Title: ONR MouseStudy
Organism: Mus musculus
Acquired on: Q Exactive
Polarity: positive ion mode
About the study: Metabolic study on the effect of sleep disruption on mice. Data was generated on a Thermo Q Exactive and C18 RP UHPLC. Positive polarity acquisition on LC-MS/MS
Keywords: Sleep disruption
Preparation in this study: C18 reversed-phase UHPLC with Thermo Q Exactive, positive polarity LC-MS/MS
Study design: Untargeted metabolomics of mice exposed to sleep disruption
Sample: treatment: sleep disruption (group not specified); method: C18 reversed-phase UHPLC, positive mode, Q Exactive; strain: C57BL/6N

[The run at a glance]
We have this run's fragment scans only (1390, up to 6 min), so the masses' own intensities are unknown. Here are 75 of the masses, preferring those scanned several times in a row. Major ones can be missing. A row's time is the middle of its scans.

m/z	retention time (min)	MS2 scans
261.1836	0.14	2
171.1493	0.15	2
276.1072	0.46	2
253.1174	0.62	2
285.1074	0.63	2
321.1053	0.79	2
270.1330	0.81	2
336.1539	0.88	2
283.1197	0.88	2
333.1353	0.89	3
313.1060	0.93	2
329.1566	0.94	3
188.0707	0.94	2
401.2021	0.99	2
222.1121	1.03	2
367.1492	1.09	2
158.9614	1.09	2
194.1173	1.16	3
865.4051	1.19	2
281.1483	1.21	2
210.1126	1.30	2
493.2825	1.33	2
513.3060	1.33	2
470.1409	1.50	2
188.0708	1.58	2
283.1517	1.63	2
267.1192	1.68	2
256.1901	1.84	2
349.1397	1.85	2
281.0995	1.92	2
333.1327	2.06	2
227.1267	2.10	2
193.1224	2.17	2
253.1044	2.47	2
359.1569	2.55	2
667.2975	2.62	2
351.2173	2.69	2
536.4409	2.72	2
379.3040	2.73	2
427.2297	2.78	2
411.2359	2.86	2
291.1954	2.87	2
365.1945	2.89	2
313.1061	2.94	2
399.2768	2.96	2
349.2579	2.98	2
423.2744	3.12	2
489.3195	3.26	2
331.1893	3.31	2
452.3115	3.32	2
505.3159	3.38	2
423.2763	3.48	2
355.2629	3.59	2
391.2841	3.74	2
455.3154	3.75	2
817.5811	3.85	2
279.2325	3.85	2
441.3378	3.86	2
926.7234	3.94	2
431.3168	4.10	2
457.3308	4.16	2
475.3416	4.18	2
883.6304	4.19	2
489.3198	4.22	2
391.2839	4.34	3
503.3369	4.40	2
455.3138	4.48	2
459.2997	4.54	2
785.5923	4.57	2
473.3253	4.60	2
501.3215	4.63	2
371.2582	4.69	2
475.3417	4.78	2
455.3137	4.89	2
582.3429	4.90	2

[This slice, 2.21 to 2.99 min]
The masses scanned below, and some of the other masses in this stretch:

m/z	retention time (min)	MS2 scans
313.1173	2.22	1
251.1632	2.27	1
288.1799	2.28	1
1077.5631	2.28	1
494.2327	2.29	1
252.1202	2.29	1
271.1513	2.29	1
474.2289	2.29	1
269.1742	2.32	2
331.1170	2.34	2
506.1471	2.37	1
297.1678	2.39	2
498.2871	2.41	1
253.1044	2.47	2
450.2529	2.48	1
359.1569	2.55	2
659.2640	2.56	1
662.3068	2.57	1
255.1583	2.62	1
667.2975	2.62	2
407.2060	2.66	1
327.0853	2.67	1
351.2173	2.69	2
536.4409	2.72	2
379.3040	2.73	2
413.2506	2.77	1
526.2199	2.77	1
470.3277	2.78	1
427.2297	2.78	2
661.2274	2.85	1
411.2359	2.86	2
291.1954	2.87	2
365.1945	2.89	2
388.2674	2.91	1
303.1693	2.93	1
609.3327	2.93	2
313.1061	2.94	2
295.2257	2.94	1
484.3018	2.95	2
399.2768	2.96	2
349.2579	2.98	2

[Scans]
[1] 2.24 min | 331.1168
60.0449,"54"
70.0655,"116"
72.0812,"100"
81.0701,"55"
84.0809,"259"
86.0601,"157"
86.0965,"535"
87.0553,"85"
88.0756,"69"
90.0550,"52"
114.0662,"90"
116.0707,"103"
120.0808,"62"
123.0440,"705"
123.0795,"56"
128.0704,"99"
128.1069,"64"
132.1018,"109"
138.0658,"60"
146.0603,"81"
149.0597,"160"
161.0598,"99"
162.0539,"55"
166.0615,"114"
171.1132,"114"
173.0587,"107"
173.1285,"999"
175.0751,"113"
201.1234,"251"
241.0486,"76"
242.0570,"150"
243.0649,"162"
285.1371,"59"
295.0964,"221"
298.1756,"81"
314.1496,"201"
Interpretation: Mass differences fit 2 H2O to 295.0964. By mass alone: 138.0658 C6H8N3O+, 120.0808 C8H10N+, 116.0707 C5H10NO2+, 90.0550 C3H8NO2+, 88.0756 C4H10NO+, 87.0553 C3H7N2O+, 86.0965 C5H12N+, 86.0601 C4H8NO+, 84.0809 C5H10N+, 81.0701 C6H9+, 72.0812 C4H10N+, 70.0655 C4H8N+, 60.0449 C2H6NO+. No confident formula. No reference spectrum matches.

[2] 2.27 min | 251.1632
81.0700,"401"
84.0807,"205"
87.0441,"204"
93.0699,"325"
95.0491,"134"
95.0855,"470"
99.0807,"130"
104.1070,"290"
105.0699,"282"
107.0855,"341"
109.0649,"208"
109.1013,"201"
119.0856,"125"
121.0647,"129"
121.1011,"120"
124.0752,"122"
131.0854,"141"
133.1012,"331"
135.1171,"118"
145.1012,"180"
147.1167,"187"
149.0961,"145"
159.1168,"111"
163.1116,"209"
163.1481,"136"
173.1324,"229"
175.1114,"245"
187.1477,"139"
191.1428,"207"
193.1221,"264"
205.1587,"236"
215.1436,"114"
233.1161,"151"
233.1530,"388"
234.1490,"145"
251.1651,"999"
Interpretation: Mass differences fit H2O to 233.1530, CH2O2 to 205.1587, C2H4O2 to 191.1428, CH2O2 + H2O to 187.1477. By mass alone: 173.1324 C13H17+, 163.1481 C12H19+, 159.1168 C12H15+, 147.1167 C11H15+, 145.1012 C11H13+, 135.1171 C10H15+, 131.0854 C10H11+, 119.0856 C9H11+, 109.1013 C8H13+, 109.0649 C7H9O+, 107.0855 C8H11+, 105.0699 C8H9+, 104.1070 C5H14NO+, 99.0807 C6H11O+, 95.0855 C7H11+, 93.0699 C7H9+, 87.0441 C4H7O2+, 84.0807 C5H10N+, 81.0700 C6H9+. No confident formula. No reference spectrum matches.

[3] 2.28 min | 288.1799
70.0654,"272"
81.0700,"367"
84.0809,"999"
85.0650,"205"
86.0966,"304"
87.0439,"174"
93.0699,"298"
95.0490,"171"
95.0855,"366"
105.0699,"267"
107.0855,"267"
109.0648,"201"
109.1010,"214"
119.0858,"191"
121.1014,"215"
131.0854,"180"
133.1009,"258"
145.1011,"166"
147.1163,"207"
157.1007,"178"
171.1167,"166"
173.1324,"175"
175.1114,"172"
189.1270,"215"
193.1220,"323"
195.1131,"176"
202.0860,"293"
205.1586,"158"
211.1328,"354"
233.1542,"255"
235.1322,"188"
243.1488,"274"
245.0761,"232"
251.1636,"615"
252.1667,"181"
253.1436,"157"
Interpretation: Ion formula probably C14H26NO5+. (p = 0.85).
Assigned peaks:
m/z 253.1436 C14H21O4+ (H2O + NH3 lost)
m/z 235.1322 C14H19O3+ (2 H2O + NH3 lost)
m/z 211.1328 C12H19O3+ (C2H7NO2 lost)
m/z 193.1220 C12H17O2+
m/z 189.1270 C13H17O+
m/z 175.1114 C12H15O+
m/z 173.1324 C13H17+
m/z 171.1167 C13H15+
m/z 157.1007 C12H13+
m/z 147.1163 C11H15+
m/z 145.1011 C11H13+
m/z 131.0854 C10H11+
m/z 119.0858 C9H11+
m/z 109.1010 C8H13+ (C6H13NO5 lost)
m/z 109.0648 C7H9O+ (C7H17NO4 lost)
m/z 107.0855 C8H11+ (C6H15NO5 lost)
m/z 105.0699 C8H9+
m/z 95.0855 C7H11+ (C7H15NO5 lost)
m/z 95.0490 C6H7O+ (C8H19NO4 lost)
m/z 93.0699 C7H9+ (C7H17NO5 lost)
m/z 87.0439 C4H7O2+
m/z 85.0650 C5H9O+
m/z 81.0700 C6H9+

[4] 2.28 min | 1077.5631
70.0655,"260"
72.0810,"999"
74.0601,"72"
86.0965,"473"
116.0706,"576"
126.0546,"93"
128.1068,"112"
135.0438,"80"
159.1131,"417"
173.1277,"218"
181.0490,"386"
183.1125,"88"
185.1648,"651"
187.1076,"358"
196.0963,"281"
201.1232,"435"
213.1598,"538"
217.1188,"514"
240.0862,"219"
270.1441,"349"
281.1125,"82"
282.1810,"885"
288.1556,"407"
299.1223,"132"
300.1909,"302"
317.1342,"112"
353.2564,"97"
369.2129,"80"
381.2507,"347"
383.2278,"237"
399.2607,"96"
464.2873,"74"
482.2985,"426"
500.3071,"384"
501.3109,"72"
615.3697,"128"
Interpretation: By mass alone: 116.0706 C5H10NO2+, 86.0965 C5H12N+, 74.0601 C3H8NO+, 72.0810 C4H10N+, 70.0655 C4H8N+. No confident formula. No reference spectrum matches.

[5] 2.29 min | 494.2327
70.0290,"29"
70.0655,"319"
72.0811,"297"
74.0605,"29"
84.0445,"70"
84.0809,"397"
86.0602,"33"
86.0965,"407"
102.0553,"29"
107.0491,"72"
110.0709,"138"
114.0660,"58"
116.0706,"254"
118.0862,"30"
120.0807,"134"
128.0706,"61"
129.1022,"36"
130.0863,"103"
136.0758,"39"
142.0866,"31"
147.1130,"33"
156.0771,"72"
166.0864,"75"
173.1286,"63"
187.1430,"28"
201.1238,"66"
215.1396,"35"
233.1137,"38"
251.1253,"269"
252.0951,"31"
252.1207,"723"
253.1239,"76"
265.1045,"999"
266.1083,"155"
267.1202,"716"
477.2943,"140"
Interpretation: By mass alone: 120.0807 C8H10N+, 116.0706 C5H10NO2+, 114.0660 C4H8N3O+, 110.0709 C5H8N3+, 86.0965 C5H12N+, 84.0809 C5H10N+, 84.0445 C4H6NO+, 72.0811 C4H10N+, 70.0655 C4H8N+. No confident formula. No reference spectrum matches.

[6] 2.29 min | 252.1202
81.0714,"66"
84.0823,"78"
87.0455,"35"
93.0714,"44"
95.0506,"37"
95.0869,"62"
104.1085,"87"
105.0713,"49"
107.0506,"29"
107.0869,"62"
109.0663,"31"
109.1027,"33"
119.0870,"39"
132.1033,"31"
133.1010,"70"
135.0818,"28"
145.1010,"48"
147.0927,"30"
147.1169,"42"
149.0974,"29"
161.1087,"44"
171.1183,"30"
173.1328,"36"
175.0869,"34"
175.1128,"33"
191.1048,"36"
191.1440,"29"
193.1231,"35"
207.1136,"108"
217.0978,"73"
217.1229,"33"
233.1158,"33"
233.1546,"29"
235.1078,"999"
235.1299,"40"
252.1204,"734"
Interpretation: Ion formula probably C11H19NNaO4+. This ion alone may not settle the call. Much of the strong signal is not assigned to this ion.

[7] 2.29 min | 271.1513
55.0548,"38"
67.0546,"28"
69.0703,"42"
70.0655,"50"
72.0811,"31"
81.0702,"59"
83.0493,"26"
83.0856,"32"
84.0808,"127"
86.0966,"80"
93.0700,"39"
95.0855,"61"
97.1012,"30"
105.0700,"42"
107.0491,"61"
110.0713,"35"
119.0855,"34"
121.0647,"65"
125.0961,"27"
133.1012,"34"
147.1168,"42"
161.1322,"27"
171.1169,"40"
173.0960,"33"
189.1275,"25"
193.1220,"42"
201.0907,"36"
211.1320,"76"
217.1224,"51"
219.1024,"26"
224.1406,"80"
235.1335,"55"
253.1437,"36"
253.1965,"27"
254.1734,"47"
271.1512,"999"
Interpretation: By mass alone: 171.1169 C13H15+, 161.1322 C12H17+, 147.1168 C11H15+, 119.0855 C9H11+, 105.0700 C8H9+, 97.1012 C7H13+, 95.0855 C7H11+, 93.0700 C7H9+, 86.0966 C5H12N+, 84.0808 C5H10N+, 83.0856 C6H11+, 81.0702 C6H9+, 72.0811 C4H10N+, 70.0655 C4H8N+, 69.0703 C5H9+, 67.0546 C5H7+, 55.0548 C4H7+. Candidate ion formulas, none certain: C8H24N4O4P+, score 0.28. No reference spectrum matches.

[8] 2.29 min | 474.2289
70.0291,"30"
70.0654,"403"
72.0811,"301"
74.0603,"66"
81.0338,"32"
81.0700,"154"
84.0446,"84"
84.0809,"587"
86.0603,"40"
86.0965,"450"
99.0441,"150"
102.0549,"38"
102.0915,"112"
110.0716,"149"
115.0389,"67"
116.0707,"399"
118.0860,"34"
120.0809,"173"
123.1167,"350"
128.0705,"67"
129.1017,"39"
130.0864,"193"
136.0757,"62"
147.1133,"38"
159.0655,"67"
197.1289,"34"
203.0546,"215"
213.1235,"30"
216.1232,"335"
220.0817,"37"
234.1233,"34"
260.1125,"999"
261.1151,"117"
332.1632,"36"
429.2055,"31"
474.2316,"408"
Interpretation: By mass alone: 130.0864 C6H12NO2+, 123.1167 C9H15+, 120.0809 C8H10N+, 116.0707 C5H10NO2+, 115.0389 C5H7O3+, 102.0915 C5H12NO+, 86.0965 C5H12N+, 84.0809 C5H10N+, 84.0446 C4H6NO+, 81.0700 C6H9+, 74.0603 C3H8NO+, 72.0811 C4H10N+, 70.0654 C4H8N+. No confident formula. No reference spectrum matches.

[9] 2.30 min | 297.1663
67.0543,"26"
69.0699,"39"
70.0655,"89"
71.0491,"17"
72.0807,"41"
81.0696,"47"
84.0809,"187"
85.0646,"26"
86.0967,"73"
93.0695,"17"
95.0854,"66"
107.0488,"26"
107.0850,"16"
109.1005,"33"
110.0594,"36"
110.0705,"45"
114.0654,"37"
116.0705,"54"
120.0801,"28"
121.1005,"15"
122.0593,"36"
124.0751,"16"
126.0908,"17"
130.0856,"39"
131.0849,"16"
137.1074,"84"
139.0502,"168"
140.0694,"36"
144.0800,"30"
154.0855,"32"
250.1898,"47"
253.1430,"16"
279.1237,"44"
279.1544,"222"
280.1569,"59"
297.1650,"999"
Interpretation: By mass alone: 144.0800 C10H10N+, 131.0849 C10H11+, 120.0801 C8H10N+, 116.0705 C5H10NO2+, 114.0654 C4H8N3O+, 110.0705 C5H8N3+, 109.1005 C8H13+, 107.0850 C8H11+, 95.0854 C7H11+, 93.0695 C7H9+, 86.0967 C5H12N+, 84.0809 C5H10N+, 81.0696 C6H9+, 72.0807 C4H10N+, 70.0655 C4H8N+, 69.0699 C5H9+, 67.0543 C5H7+. No confident formula. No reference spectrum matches.

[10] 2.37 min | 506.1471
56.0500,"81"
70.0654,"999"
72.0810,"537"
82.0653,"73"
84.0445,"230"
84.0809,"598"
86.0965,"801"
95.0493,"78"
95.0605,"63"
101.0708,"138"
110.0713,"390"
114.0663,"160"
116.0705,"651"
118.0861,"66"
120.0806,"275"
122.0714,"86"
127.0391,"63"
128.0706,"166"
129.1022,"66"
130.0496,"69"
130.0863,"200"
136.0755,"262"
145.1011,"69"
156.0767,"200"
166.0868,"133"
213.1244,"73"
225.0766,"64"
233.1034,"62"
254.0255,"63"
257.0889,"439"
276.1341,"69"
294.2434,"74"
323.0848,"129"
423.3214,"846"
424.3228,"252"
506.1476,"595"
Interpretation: By mass alone: 145.1011 C11H13+, 130.0496 C5H8NO3+, 127.0391 C6H7O3+, 120.0806 C8H10N+, 118.0861 C5H12NO2+, 116.0705 C5H10NO2+, 101.0708 C4H9N2O+, 95.0605 C5H7N2+, 95.0493 C6H7O+, 86.0965 C5H12N+, 84.0809 C5H10N+, 84.0445 C4H6NO+, 82.0653 C5H8N+, 72.0810 C4H10N+, 70.0654 C4H8N+, 56.0500 C3H6N+. No confident formula. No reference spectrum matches.

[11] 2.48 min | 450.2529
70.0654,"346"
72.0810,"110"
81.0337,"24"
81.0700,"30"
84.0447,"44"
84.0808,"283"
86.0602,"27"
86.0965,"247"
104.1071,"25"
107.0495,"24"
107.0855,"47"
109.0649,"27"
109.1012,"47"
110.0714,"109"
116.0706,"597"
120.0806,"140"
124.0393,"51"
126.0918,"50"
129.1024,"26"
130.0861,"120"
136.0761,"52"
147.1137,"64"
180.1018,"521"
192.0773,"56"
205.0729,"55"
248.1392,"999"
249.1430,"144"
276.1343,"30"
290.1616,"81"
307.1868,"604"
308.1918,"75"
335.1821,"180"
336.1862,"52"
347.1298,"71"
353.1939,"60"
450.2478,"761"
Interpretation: By mass alone: 136.0761 C8H10NO+, 126.0918 C7H12NO+, 120.0806 C8H10N+, 116.0706 C5H10NO2+, 86.0965 C5H12N+, 84.0808 C5H10N+, 72.0810 C4H10N+, 70.0654 C4H8N+. No confident formula. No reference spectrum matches.

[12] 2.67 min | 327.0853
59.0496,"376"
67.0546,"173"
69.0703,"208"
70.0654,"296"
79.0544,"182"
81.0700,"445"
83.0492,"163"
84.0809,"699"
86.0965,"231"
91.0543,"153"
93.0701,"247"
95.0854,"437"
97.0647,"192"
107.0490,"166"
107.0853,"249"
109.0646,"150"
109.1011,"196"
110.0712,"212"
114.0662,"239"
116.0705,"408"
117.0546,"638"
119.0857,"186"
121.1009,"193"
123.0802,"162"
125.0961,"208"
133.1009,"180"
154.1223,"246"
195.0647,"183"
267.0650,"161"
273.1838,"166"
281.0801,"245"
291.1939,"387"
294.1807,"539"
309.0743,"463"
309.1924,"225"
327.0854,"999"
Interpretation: Mass differences fit H2O to 309.0743, CH2O2 to 281.0801, C2H4O2 to 267.0650. By mass alone: 119.0857 C9H11+, 117.0546 C5H9O3+, 116.0705 C5H10NO2+, 110.0712 C5H8N3+, 109.1011 C8H13+, 107.0853 C8H11+, 95.0854 C7H11+, 93.0701 C7H9+, 91.0543 C7H7+, 86.0965 C5H12N+, 84.0809 C5H10N+, 83.0492 C5H7O+, 81.0700 C6H9+, 79.0544 C6H7+, 70.0654 C4H8N+, 69.0703 C5H9+, 67.0546 C5H7+, 59.0496 C3H7O+. No confident formula. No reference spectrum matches.

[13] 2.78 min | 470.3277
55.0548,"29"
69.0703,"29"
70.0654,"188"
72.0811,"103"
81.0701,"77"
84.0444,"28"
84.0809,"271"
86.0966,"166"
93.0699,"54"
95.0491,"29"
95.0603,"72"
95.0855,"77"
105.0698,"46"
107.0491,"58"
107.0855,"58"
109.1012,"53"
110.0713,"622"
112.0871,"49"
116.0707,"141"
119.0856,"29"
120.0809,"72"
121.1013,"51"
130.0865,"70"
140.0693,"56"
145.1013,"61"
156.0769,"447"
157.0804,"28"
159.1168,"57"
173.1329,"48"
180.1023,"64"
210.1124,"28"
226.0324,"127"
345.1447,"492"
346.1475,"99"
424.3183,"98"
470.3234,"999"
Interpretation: By mass alone: 173.1329 C13H17+, 159.1168 C12H15+, 145.1013 C11H13+, 130.0865 C6H12NO2+, 120.0809 C8H10N+, 116.0707 C5H10NO2+, 109.1012 C8H13+, 107.0855 C8H11+, 105.0698 C8H9+, 95.0855 C7H11+, 95.0603 C5H7N2+, 93.0699 C7H9+, 86.0966 C5H12N+, 84.0809 C5H10N+, 81.0701 C6H9+, 72.0811 C4H10N+, 70.0654 C4H8N+. No confident formula. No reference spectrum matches.

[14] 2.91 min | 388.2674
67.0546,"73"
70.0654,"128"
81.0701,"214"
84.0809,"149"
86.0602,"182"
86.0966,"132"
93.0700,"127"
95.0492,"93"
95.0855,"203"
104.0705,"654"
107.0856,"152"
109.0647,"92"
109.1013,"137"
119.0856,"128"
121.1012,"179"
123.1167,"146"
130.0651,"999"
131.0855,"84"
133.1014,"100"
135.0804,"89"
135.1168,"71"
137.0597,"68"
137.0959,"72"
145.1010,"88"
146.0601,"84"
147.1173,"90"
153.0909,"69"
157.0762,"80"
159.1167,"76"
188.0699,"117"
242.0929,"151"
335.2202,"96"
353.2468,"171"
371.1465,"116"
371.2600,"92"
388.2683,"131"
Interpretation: By mass alone: 159.1167 C12H15+, 157.0762 C10H9N2+, 147.1173 C11H15+, 145.1010 C11H13+, 135.1168 C10H15+, 131.0855 C10H11+, 130.0651 C9H8N+, 123.1167 C9H15+, 119.0856 C9H11+, 109.1013 C8H13+, 107.0856 C8H11+, 104.0705 C4H10NO2+, 95.0855 C7H11+, 95.0492 C6H7O+, 93.0700 C7H9+, 86.0966 C5H12N+, 86.0602 C4H8NO+, 84.0809 C5H10N+, 81.0701 C6H9+, 70.0654 C4H8N+, 67.0546 C5H7+. Candidate ion formulas, none certain: C20H38NO6+, score 0.26. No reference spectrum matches.

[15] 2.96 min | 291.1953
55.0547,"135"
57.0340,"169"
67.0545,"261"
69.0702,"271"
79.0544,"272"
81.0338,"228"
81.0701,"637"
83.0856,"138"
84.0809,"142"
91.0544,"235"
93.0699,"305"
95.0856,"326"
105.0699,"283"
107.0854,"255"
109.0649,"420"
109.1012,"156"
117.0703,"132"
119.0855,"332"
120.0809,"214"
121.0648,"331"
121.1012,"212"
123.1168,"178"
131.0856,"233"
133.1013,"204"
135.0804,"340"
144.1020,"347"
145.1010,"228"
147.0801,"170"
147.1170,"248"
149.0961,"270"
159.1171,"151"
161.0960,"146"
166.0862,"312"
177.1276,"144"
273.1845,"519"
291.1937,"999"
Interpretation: Mass differences fit H2O to 273.1845. By mass alone: 159.1171 C12H15+, 147.1170 C11H15+, 145.1010 C11H13+, 131.0856 C10H11+, 123.1168 C9H15+, 119.0855 C9H11+, 117.0703 C9H9+, 109.1012 C8H13+, 107.0854 C8H11+, 105.0699 C8H9+, 95.0856 C7H11+, 93.0699 C7H9+, 91.0544 C7H7+, 84.0809 C5H10N+, 83.0856 C6H11+, 81.0701 C6H9+, 81.0338 C5H5O+, 79.0544 C6H7+, 69.0702 C5H9+, 67.0545 C5H7+, 57.0340 C3H5O+, 55.0547 C4H7+. No confident formula. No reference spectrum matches.

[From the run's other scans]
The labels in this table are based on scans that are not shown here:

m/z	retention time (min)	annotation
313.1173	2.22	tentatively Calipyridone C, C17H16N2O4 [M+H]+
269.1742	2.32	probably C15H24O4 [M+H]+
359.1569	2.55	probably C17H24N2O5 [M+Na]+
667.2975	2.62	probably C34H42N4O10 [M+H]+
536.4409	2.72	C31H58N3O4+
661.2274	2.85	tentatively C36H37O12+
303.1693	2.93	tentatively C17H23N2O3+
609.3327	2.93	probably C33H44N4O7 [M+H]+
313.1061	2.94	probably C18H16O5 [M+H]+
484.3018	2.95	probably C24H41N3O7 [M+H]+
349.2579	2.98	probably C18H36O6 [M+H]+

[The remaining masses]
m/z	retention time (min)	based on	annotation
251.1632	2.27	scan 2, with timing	probably [M+H-H2O]+ of the molecule that gives 269.1742 (C15H24O4)
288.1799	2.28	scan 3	tentatively C14H26NO5+
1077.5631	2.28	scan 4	unknown
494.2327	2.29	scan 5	unknown
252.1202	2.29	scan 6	tentatively C11H19NNaO4+ (the spectrum may be mixed)
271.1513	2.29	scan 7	unknown
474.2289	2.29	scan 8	unknown
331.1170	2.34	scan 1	unknown
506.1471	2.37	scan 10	unknown
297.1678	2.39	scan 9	unknown
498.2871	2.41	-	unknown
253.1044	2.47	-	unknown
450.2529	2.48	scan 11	unknown
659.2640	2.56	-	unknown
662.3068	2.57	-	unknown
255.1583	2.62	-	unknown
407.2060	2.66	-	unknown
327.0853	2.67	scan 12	unknown
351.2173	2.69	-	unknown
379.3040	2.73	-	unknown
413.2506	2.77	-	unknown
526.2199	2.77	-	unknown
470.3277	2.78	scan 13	unknown
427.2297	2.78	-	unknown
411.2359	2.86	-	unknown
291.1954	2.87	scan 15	unknown
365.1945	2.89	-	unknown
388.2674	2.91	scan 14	unknown
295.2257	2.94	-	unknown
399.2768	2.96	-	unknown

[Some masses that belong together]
- At 2.32 min, 2 masses probably come from one molecule, C15H24O4: 269.1742 [M+H]+ and 251.1632 [M+H-H2O]+.